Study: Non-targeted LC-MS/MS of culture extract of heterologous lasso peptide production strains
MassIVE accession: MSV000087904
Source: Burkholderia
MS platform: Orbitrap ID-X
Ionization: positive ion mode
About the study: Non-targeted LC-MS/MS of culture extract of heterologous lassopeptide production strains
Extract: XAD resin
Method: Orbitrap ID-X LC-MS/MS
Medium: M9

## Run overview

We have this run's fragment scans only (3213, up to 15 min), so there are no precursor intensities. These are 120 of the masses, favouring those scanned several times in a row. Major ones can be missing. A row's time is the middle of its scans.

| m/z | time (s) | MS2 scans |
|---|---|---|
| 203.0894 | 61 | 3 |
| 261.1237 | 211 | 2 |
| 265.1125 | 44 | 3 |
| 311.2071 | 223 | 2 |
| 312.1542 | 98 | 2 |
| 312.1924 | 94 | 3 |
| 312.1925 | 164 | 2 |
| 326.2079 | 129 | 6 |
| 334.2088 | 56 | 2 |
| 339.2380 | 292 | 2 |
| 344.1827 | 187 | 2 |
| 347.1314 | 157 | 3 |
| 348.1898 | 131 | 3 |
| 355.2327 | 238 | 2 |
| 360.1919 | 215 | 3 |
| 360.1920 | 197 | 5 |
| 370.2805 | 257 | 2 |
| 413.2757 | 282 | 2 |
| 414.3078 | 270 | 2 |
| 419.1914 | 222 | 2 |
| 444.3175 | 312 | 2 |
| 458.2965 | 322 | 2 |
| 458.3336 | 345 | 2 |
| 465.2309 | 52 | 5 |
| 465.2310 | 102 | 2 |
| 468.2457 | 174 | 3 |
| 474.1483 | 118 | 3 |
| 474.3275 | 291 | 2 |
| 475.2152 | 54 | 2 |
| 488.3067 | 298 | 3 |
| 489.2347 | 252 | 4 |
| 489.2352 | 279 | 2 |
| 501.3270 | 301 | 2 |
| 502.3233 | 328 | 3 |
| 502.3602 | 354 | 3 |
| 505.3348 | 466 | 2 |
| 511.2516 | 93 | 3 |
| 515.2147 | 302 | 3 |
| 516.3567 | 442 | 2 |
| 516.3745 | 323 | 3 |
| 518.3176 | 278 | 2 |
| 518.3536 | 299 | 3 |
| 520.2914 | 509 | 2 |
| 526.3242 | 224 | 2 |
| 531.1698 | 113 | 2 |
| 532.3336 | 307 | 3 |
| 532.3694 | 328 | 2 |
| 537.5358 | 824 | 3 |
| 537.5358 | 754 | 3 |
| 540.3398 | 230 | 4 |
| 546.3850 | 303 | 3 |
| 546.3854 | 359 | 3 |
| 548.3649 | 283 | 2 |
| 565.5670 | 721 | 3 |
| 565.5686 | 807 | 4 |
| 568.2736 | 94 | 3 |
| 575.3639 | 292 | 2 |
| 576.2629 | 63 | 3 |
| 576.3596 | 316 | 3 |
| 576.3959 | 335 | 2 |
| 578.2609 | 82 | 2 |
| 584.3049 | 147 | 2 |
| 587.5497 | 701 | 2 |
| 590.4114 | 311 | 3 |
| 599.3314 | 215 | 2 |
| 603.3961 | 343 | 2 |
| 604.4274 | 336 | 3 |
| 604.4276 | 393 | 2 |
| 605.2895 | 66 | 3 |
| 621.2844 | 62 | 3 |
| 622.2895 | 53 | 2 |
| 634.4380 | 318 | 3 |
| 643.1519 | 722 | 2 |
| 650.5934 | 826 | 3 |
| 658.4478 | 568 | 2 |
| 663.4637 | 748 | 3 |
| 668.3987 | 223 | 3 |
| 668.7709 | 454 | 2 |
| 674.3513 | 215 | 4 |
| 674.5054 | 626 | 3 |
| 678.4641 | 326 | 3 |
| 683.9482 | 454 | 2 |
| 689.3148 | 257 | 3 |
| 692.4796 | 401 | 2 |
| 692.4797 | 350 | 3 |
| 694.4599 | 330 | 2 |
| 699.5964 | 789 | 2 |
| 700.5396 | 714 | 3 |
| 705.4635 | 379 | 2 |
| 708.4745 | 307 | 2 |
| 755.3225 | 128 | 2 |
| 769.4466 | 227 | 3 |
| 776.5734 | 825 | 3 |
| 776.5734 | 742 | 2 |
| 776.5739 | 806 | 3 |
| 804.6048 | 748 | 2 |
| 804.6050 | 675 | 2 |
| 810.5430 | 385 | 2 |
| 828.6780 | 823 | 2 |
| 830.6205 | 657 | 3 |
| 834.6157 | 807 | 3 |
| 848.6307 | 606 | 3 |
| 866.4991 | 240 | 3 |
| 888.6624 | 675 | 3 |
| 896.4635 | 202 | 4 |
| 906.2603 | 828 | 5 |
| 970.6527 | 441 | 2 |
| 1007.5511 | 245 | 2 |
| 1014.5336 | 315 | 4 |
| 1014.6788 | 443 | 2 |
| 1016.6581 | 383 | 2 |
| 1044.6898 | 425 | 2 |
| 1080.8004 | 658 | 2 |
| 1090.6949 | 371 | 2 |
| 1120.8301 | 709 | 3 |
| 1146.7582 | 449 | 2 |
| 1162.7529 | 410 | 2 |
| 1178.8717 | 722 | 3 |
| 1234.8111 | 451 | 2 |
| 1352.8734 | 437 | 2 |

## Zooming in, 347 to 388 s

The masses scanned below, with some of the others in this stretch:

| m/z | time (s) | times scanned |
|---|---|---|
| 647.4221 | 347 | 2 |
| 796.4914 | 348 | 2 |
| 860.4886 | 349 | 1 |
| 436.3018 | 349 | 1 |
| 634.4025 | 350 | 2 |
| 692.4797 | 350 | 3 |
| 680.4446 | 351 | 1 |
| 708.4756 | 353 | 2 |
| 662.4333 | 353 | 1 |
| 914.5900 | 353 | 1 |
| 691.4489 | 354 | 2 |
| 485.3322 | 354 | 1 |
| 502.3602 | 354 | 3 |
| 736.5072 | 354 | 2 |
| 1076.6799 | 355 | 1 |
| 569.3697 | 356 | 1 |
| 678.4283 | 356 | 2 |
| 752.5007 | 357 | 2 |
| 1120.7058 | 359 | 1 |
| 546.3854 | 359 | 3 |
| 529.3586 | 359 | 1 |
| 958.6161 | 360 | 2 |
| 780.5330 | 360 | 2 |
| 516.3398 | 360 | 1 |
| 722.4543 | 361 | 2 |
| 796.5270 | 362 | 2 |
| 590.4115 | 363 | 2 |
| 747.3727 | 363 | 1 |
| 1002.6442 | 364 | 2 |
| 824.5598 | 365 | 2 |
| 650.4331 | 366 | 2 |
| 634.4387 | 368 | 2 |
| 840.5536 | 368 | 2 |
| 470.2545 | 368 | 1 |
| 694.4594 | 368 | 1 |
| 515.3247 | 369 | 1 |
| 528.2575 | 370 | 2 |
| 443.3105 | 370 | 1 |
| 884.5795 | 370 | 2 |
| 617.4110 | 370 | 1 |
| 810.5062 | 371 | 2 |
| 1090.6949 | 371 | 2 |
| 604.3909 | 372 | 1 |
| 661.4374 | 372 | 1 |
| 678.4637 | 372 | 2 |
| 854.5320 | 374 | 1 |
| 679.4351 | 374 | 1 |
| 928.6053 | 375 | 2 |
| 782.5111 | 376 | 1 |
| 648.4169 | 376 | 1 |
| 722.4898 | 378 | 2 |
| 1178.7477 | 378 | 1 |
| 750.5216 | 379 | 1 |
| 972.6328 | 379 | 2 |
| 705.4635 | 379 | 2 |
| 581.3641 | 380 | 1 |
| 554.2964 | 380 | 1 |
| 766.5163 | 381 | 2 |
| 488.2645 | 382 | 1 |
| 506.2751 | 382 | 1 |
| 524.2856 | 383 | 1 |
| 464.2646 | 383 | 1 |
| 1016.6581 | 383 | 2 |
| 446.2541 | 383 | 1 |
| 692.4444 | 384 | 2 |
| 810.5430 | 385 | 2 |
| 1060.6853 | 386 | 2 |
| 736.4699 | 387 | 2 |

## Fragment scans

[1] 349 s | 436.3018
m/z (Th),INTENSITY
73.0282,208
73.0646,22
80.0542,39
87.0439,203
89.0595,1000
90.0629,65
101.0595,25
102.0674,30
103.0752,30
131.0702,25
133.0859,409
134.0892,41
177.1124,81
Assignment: Small ions: 89.0595 C4H9O2+, 87.0439 C4H7O2+, 73.0282 C3H5O2+. Commonly read as 89.0595 (polyethylene glycol unit), though other structures fit.

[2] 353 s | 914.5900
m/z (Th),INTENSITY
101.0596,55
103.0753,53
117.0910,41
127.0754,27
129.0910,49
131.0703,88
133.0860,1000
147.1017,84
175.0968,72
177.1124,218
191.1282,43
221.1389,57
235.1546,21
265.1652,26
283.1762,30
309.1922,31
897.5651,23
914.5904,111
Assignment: C41H88NO20+; most likely C41H84O20 as [M+NH4]+. No structure assigned. Class: Organooxygen compounds.
Fragment ions: 914.5904 C41H88NO20+ (precursor) | 221.1389 C10H21O5+ | 191.1282 C9H19O4+ | 175.0968 C8H15O4+ | 147.1017 C7H15O3+ | 131.0703 C6H11O3+ | 129.0910 C7H13O2+ | 117.0910 C6H13O2+ | 103.0753 C5H11O2+ | 101.0596 C5H9O2+
Chance of each structure for C41H84O20 [M+NH4]+: CCCOCCOCCOCCOCCOCCOCCOCCOCCOCCOCCOCCOCCOCCOCCOCCOCCOCCOCCOCCO 22% | something else 78%

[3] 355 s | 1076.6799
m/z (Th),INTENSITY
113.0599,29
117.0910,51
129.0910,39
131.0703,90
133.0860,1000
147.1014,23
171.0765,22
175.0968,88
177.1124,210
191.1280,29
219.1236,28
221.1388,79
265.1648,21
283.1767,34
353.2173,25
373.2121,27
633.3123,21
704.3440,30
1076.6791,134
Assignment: Small ions: 131.0703 C6H11O3+, 117.0910 C6H13O2+.

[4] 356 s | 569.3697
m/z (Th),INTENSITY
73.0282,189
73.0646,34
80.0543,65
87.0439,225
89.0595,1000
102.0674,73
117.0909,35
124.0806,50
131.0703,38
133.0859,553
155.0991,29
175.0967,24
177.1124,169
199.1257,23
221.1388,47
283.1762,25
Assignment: Candidate ion formulas, none certain: C31H53O9+, score 0.69. Top candidate: [M+H]+ of C31H52O9. Assuming C31H53O9+: assigned ions: 87.0439 C4H7O2+, 73.0282 C3H5O2+.

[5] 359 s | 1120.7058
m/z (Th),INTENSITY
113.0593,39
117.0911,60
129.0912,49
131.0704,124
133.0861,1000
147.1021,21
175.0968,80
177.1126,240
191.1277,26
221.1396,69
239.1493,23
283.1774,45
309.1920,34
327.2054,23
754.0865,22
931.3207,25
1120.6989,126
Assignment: Small ions: 131.0704 C6H11O3+, 117.0911 C6H13O2+.

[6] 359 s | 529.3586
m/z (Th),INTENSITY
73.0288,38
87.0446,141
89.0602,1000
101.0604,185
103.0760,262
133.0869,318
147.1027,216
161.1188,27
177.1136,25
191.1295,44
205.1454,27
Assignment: Ion formula probably C25H53O11+. Class: Organooxygen compounds.
Fragment ions: 103.0760 C5H11O2+ | 101.0604 C5H9O2+ | 89.0602 C4H9O2+ | 87.0446 C4H7O2+

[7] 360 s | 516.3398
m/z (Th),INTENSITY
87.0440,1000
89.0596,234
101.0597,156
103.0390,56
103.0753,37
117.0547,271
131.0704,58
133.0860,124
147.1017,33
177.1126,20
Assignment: Small ions: 131.0704 C6H11O3+, 117.0547 C5H9O3+, 103.0390 C4H7O3+, 101.0597 C5H9O2+, 89.0596 C4H9O2+, 87.0440 C4H7O2+. Commonly read as 89.0596 (polyethylene glycol unit), though other structures fit.

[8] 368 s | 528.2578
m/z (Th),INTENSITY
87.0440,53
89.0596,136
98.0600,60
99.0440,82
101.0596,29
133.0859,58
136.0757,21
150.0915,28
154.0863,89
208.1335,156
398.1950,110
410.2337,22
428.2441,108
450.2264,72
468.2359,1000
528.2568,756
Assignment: C27H39NNaO8+; most likely C27H39NO8 as [M+Na]+. No structure assigned. Class: Fatty Acyls.
Fragment ions: 528.2568 C27H39NNaO8+ (precursor) | 468.2359 C25H35NNaO6+ (loss of C2H4O2) | 428.2441 C25H34NO5+ | 208.1335 C12H18NO2+ | 154.0863 C8H12NO2+ | 99.0440 C5H7O2+ | 98.0600 C5H8NO+ | 87.0440 C4H7O2+
Chance of each structure for C27H39NO8 [M+Na]+: CC(=O)OC(C)C=CC(=O)NC1CC(C)C(CC=C(C)C=CC2OC(C)(O)CC3(CO3)C2=O)OC1C (in silico) 14% | CC(=O)OC(C)C=CC(=O)NC1CC(C)C(CC=C(C)C=CC2OC(CC=O)CC3(CO3)O2)OC1C 5% | CC(=O)OC(C)C=CC(=O)NC1CC(C)C(CC=C(C)C=CC2OC(C)=C(O)C3(CO3)C2O)OC1C (in silico) 3% | something else 78%

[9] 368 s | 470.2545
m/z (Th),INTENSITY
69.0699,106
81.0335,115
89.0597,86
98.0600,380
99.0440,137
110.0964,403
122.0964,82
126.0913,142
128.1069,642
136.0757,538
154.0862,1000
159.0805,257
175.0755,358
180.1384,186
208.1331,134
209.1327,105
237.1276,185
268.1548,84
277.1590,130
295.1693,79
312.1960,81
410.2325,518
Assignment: Composition C27H36NO6+; not identified further.
Fragment ions: 410.2325 C25H32NO4+ (loss of C2H4O2) | 312.1960 C20H26NO2+ | 295.1693 C20H23O2+ | 277.1590 C20H21O+ | 268.1548 C14H22NO4+ | 237.1276 C17H17O+ | 209.1327 C16H17+ | 208.1331 C12H18NO2+ | 180.1384 C11H18NO+ | 175.0755 C11H11O2+ | 159.0805 C11H11O+ | 154.0862 C8H12NO2+ | 136.0757 C8H10NO+ | 128.1069 C7H14NO+ | 126.0913 C7H12NO+ | 122.0964 C8H12N+ | 110.0964 C7H12N+ | 99.0440 C5H7O2+ | 98.0600 C5H8NO+ | 81.0335 C5H5O+ | 69.0699 C5H9+

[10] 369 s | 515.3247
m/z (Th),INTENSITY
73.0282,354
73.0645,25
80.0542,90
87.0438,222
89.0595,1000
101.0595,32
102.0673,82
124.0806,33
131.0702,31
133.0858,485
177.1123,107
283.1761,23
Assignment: Small ions: 89.0595 C4H9O2+, 87.0438 C4H7O2+, 73.0282 C3H5O2+. Commonly read as 89.0595 (polyethylene glycol unit), though other structures fit.

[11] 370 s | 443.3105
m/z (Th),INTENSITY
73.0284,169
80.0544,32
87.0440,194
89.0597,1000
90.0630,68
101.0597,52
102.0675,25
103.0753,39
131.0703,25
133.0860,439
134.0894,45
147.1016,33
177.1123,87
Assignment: Small ions: 101.0597 C5H9O2+, 89.0597 C4H9O2+, 87.0440 C4H7O2+, 73.0284 C3H5O2+. Commonly read as 89.0597 (polyethylene glycol unit), though other structures fit.

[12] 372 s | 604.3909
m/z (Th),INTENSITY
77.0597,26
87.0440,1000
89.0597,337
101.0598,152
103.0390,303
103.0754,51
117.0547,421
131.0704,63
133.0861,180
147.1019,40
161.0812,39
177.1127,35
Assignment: C27H58NO13+; most likely C27H54O13 as [M+NH4]+. No structure assigned.
Fragment ions: 147.1019 C7H15O3+ | 131.0704 C6H11O3+ | 117.0547 C5H9O3+ | 103.0754 C5H11O2+ | 103.0390 C4H7O3+ | 101.0598 C5H9O2+ | 89.0597 C4H9O2+ | 87.0440 C4H7O2+
Chance of each structure for C27H54O13 [M+NH4]+: COC(=O)CCOCCOCCOCCOCCOCCOCCOCCOCCOCCOCCOC(C)C 18% | COCCOCCOCCOCCOCCOCCOCCOCCOCCOCCOCC(=O)OC(C)(C)C 16% | something else 66%

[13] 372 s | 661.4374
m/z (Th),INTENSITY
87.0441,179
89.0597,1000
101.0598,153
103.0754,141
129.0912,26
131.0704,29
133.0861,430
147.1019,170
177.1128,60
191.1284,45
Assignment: Ion formula probably C31H65O14+. Another ion of the same compound would help confirm this.
Fragment ions: 191.1284 C9H19O4+ | 147.1019 C7H15O3+ | 103.0754 C5H11O2+ | 101.0598 C5H9O2+ | 89.0597 C4H9O2+ | 87.0441 C4H7O2+

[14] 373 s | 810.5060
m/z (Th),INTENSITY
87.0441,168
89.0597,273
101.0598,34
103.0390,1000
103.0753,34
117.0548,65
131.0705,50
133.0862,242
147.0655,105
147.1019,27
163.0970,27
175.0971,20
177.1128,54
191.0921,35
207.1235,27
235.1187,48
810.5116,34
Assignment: Small ions: 147.0655 C6H11O4+, 117.0548 C5H9O3+, 103.0390 C4H7O3+, 89.0597 C4H9O2+, 87.0441 C4H7O2+. Commonly read as 89.0597 (polyethylene glycol unit), though other structures fit.

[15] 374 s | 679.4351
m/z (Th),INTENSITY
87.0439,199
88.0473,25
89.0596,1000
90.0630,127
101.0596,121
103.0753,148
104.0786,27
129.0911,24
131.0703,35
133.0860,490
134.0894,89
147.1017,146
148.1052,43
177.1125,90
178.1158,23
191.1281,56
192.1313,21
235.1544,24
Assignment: Small ions: 147.1017 C7H15O3+, 103.0753 C5H11O2+, 101.0596 C5H9O2+, 89.0596 C4H9O2+, 87.0439 C4H7O2+. Commonly read as 89.0596 (polyethylene glycol unit), though other structures fit.

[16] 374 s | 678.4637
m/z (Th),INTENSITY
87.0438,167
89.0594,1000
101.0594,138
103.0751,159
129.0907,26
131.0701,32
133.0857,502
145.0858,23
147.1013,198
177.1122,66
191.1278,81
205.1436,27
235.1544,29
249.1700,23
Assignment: C31H68NO14+; most likely C31H64O14 as [M+NH4]+. No structure assigned. Class: Organooxygen compounds.
Fragment ions: 191.1278 C9H19O4+ | 147.1013 C7H15O3+ | 103.0751 C5H11O2+ | 101.0594 C5H9O2+ | 89.0594 C4H9O2+ | 87.0438 C4H7O2+

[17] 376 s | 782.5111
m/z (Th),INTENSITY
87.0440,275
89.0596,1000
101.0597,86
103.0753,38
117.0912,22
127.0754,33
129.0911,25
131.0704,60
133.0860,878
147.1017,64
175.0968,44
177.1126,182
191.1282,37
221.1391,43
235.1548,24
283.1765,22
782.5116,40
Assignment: Ion formula probably C35H76NO17+.
Fragment ions: 782.5116 C35H76NO17+ (precursor) | 221.1391 C10H21O5+ | 175.0968 C8H15O4+ | 147.1017 C7H15O3+ | 131.0704 C6H11O3+ | 101.0597 C5H9O2+ | 89.0596 C4H9O2+ | 87.0440 C4H7O2+

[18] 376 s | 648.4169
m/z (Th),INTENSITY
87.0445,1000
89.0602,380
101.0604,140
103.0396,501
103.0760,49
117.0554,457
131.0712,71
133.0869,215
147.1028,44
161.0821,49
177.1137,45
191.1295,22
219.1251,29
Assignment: C29H62NO14+; most likely C29H58O14 as [M+NH4]+. No structure assigned. Class: Carboxylic acids and derivatives.
Fragment ions: 131.0712 C6H11O3+ | 117.0554 C5H9O3+ | 103.0760 C5H11O2+ | 103.0396 C4H7O3+ | 101.0604 C5H9O2+ | 89.0602 C4H9O2+ | 87.0445 C4H7O2+
Chance of each structure for C29H58O14 [M+NH4]+: COCCOCCOCCOCCOCCOCCOCCOCCOCCOCCOCCOCC(=O)OC(C)(C)C 18% | COC(=O)CCOCCOCCOCCOCCOCCOCCOCCOCCOCCOCCOCCOC(C)C 10% | something else 72%

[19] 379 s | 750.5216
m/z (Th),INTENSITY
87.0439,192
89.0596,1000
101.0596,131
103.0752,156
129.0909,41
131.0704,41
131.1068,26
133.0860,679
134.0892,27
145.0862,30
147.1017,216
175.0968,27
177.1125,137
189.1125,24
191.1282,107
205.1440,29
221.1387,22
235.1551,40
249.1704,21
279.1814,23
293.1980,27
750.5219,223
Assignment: Small ions: 147.1017 C7H15O3+, 103.0752 C5H11O2+, 101.0596 C5H9O2+, 89.0596 C4H9O2+, 87.0439 C4H7O2+. Commonly read as 89.0596 (polyethylene glycol unit), though other structures fit.

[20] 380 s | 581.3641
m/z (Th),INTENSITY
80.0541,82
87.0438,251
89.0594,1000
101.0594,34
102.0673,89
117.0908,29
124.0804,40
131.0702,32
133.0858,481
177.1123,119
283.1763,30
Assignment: Small ions: 89.0594 C4H9O2+, 87.0438 C4H7O2+. Commonly read as 89.0594 (polyethylene glycol unit), though other structures fit.

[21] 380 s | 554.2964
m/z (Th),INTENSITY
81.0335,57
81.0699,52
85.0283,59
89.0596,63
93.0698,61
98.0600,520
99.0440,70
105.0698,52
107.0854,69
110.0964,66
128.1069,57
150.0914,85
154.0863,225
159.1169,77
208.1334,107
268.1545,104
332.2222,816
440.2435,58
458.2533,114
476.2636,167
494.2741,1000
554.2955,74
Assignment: Composition C28H44NO10+; not identified further.
Fragment ions: 554.2955 C28H44NO10+ (precursor) | 494.2741 C26H40NO8+ (loss of C2H4O2) | 476.2636 C26H38NO7+ (loss of C2H6O3) | 458.2533 C26H36NO6+ | 440.2435 C26H34NO5+ | 332.2222 C20H30NO3+ | 268.1545 C14H22NO4+ | 208.1334 C12H18NO2+ | 159.1169 C12H15+ | 154.0863 C8H12NO2+ | 150.0914 C9H12NO+ | 128.1069 C7H14NO+ | 110.0964 C7H12N+ | 107.0854 C8H11+ | 105.0698 C8H9+ | 99.0440 C5H7O2+ | 98.0600 C5H8NO+ | 93.0698 C7H9+ | 89.0596 C4H9O2+ | 85.0283 C4H5O2+ | 81.0699 C6H9+ | 81.0335 C5H5O+

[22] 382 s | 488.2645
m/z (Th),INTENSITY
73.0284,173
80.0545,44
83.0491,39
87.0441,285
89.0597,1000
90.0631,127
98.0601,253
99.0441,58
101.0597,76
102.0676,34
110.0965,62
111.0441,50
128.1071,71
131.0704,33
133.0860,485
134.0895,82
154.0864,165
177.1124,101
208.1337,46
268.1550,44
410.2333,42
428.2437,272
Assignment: Ion formula probably C27H38NO7+.
Fragment ions: 428.2437 C25H34NO5+ (loss of C2H4O2) | 410.2333 C25H32NO4+ (loss of C2H6O3) | 268.1550 C14H22NO4+ | 208.1337 C12H18NO2+ | 154.0864 C8H12NO2+ | 128.1071 C7H14NO+ | 111.0441 C6H7O2+ | 110.0965 C7H12N+ | 101.0597 C5H9O2+ | 99.0441 C5H7O2+ | 98.0601 C5H8NO+ | 87.0441 C4H7O2+ | 73.0284 C3H5O2+

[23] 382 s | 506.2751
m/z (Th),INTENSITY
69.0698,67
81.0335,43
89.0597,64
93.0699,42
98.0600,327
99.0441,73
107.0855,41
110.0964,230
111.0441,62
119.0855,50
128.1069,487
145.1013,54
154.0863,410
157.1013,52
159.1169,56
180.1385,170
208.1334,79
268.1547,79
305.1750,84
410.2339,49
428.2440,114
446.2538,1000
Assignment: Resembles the [M+H-2H2O]+ spectrum of a known compound (CC(=O)OC(C)C=CC(=O)NC1CC(C)C(CC=C(C)C=CC2OC(C)(O)CC3(CO3)C2O)OC1C, m/z 472.2694); the precursor differs by +H2O2. 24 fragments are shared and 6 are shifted. Ion formula C27H40NO8+. The formula is firmer than the structure.
Fragment ions: 446.2538 C25H36NO6+ (loss of C2H4O2) | 428.2440 C25H34NO5+ (loss of C2H6O3) | 268.1547 C14H22NO4+ | 208.1334 C12H18NO2+ | 180.1385 C11H18NO+ | 157.1013 C12H13+ | 154.0863 C8H12NO2+ | 145.1013 C11H13+ | 128.1069 C7H14NO+ | 119.0855 C9H11+ | 110.0964 C7H12N+ | 99.0441 C5H7O2+ | 98.0600 C5H8NO+ | 93.0699 C7H9+ | 81.0335 C5H5O+ | 69.0698 C5H9+

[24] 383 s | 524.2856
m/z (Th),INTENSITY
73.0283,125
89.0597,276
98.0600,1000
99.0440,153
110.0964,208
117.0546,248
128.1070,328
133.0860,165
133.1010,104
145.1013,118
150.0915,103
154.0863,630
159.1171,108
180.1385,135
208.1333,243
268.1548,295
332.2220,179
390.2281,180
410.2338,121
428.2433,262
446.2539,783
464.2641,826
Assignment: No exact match. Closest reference: a known compound, CC(=O)OC(C)C=CC(=O)NC1CC(C)C(CC=C(C)C=CC2OC(C)(O)CC3(CO3)C2O)OC1C ([M+H-H2O]+ 490.2799), shifted by +34.0055 (+H2O2). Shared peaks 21, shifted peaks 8. Ion formula C27H42NO9+. The link is tentative.
Fragment ions: 464.2641 C25H38NO7+ (loss of C2H4O2) | 446.2539 C25H36NO6+ (loss of C2H6O3) | 428.2433 C25H34NO5+ | 332.2220 C20H30NO3+ | 268.1548 C14H22NO4+ | 208.1333 C12H18NO2+ | 180.1385 C11H18NO+ | 154.0863 C8H12NO2+ | 145.1013 C11H13+ | 128.1070 C7H14NO+ | 117.0546 C5H9O3+ | 110.0964 C7H12N+ | 99.0440 C5H7O2+ | 98.0600 C5H8NO+ | 89.0597 C4H9O2+

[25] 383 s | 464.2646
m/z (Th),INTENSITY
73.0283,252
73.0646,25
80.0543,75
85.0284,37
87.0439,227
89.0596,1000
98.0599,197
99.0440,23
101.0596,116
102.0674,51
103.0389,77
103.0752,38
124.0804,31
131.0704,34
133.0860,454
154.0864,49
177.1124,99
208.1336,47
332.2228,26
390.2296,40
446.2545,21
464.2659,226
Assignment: Ion formula probably C25H38NO7+.
Fragment ions: 464.2659 C25H38NO7+ (precursor) | 208.1336 C12H18NO2+ | 154.0864 C8H12NO2+ | 103.0389 C4H7O3+ | 101.0596 C5H9O2+ | 98.0599 C5H8NO+ | 87.0439 C4H7O2+ | 73.0283 C3H5O2+

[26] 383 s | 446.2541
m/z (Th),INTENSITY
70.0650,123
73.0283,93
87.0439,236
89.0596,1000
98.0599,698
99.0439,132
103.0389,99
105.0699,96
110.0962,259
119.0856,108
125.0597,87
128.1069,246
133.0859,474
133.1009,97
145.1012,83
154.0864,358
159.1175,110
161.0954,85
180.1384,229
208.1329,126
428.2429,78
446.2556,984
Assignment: Composition C25H36NO6+; not identified further.
Fragment ions: 446.2556 C25H36NO6+ (precursor) | 428.2429 C25H34NO5+ (loss of H2O) | 208.1329 C12H18NO2+ | 180.1384 C11H18NO+ | 161.0954 C11H13O+ | 159.1175 C12H15+ | 154.0864 C8H12NO2+ | 145.1012 C11H13+ | 128.1069 C7H14NO+ | 125.0597 C7H9O2+ | 119.0856 C9H11+ | 110.0962 C7H12N+ | 105.0699 C8H9+ | 103.0389 C4H7O3+ | 99.0439 C5H7O2+ | 98.0599 C5H8NO+ | 87.0439 C4H7O2+ | 73.0283 C3H5O2+ | 70.0650 C4H8N+

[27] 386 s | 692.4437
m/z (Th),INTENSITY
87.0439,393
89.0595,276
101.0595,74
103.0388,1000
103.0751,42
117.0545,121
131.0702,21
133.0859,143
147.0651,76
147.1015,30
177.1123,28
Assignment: C31H66NO15+; most likely C31H62O15 as [M+NH4]+. No structure assigned. Class: Carboxylic acids and derivatives.
Fragment ions: 147.0651 C6H11O4+ | 117.0545 C5H9O3+ | 103.0751 C5H11O2+ | 103.0388 C4H7O3+ | 101.0595 C5H9O2+ | 89.0595 C4H9O2+ | 87.0439 C4H7O2+
Chance of each structure for C31H62O15 [M+NH4]+: COCCOCCOCCOCCOCCOCCOCCOCCOCCOCCOCCOCCOCC(=O)OC(C)(C)C 18% | COC(=O)CCOCCOCCOCCOCCOCCOCCOCCOCCOCCOCCOCCOCCOC(C)C 17% | CC(C)(C)OC(=O)CCOCCOCCOCCOCCOCCOCCOCCOCCOCCOCCOCCOCCO 12% | something else 53%

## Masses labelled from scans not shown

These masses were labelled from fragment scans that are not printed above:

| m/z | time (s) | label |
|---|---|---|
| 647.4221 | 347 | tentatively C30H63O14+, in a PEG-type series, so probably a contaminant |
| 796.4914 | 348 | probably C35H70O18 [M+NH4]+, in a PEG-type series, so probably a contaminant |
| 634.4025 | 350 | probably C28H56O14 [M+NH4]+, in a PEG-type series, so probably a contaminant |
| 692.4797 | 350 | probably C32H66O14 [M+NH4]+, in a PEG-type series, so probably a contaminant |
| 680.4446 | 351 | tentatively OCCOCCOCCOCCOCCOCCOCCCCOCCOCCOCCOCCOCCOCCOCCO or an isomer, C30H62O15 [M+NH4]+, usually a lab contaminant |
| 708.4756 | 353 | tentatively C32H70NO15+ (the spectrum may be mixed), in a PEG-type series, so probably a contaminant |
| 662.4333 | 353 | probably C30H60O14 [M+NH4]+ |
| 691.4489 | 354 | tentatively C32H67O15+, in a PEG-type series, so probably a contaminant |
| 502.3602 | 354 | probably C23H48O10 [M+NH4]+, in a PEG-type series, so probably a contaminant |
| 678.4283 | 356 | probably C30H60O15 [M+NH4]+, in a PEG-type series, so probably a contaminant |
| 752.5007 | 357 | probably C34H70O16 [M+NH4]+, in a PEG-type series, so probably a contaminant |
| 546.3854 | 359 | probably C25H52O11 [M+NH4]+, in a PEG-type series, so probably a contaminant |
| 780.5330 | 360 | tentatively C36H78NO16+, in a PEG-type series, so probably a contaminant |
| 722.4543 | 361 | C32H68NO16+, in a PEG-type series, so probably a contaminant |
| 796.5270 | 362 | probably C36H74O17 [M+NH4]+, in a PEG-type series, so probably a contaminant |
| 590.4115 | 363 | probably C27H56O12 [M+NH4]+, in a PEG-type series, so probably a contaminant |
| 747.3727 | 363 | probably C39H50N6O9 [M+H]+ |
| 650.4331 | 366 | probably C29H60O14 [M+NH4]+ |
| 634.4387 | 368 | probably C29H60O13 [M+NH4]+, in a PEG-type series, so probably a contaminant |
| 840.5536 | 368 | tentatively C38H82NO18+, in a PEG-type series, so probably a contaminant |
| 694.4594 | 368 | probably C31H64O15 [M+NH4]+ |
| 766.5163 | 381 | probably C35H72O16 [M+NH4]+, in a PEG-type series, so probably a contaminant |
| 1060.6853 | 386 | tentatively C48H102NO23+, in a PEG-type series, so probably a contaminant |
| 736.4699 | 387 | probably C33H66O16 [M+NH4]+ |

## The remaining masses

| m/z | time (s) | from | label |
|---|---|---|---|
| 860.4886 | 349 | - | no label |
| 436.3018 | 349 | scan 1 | no label |
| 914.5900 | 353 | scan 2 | probably C41H84O20 [M+NH4]+ |
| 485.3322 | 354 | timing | probably [M+H]+ of the molecule that gives 502.3602 (C23H48O10), in a PEG-type series, so probably a contaminant |
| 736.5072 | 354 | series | likely a PEG-type polymer or detergent, in a series with steps of C2H4O |
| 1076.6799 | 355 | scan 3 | no label |
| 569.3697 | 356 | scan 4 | no label |
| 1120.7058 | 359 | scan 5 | no label |
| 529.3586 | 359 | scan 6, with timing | probably [M+H]+ of the molecule that gives 546.3854 (C25H52O11), in a PEG-type series, so probably a contaminant |
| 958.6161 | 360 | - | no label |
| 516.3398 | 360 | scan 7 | no label |
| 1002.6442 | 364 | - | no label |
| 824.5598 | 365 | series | likely a PEG-type polymer or detergent, in a series with steps of C2H4O |
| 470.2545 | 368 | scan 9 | C27H36NO6+ |
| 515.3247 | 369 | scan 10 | no label |
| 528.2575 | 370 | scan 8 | probably C27H39NO8 [M+Na]+ |
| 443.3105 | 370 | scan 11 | no label |
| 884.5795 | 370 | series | likely a PEG-type polymer or detergent, in a series with steps of C2H4O |
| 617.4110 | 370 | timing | probably [M+H]+ of the molecule that gives 634.4387 (C29H60O13), in a PEG-type series, so probably a contaminant |
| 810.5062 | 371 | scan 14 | no label |
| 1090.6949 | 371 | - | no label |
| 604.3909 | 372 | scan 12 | probably C27H54O13 [M+NH4]+ |
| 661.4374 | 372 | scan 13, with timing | probably [M+H]+ of the molecule that gives 678.4637 (C31H64O14), in a PEG-type series, so probably a contaminant |
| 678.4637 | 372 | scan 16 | probably C31H64O14 [M+NH4]+, in a PEG-type series, so probably a contaminant |
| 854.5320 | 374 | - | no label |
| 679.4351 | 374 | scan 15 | no label |
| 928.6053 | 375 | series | likely a PEG-type polymer or detergent, in a series with steps of C2H4O |
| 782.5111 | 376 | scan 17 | tentatively C35H76NO17+ |
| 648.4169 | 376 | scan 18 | probably C29H58O14 [M+NH4]+ |
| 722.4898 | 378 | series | likely a PEG-type polymer or detergent, in a series with steps of C2H4O |
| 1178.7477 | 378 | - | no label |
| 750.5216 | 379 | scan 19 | no label |
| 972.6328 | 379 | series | likely a PEG-type polymer or detergent, in a series with steps of C2H4O |
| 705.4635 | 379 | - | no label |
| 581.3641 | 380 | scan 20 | no label |
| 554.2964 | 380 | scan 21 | C28H44NO10+ |
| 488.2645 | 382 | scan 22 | tentatively C27H38NO7+ |
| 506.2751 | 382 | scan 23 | C27H40NO8+ |
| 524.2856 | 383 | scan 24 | C27H42NO9+ |
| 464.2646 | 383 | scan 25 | tentatively C25H38NO7+ |
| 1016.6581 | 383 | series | likely a PEG-type polymer or detergent, in a series with steps of C2H4O |
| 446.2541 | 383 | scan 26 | C25H36NO6+ |
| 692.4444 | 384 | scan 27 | probably C31H62O15 [M+NH4]+ |
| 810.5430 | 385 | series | likely a PEG-type polymer or detergent, in a series with steps of C2H4O |

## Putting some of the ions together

- At 354 s, 2 masses probably come from one molecule, C23H48O10, in a PEG-type series, so probably a contaminant: 502.3602 [M+NH4]+ and 485.3322 [M+H]+.
- At 359 s, 2 masses probably come from one molecule, C25H52O11, in a PEG-type series, so probably a contaminant: 546.3854 [M+NH4]+ and 529.3586 [M+H]+.
- At 368 s, 2 masses probably come from one molecule, C29H60O13, in a PEG-type series, so probably a contaminant: 634.4387 [M+NH4]+ and 617.4110 [M+H]+.
- At 372 s, 2 masses probably come from one molecule, C31H64O14, in a PEG-type series, so probably a contaminant: 678.4637 [M+NH4]+ and 661.4374 [M+H]+.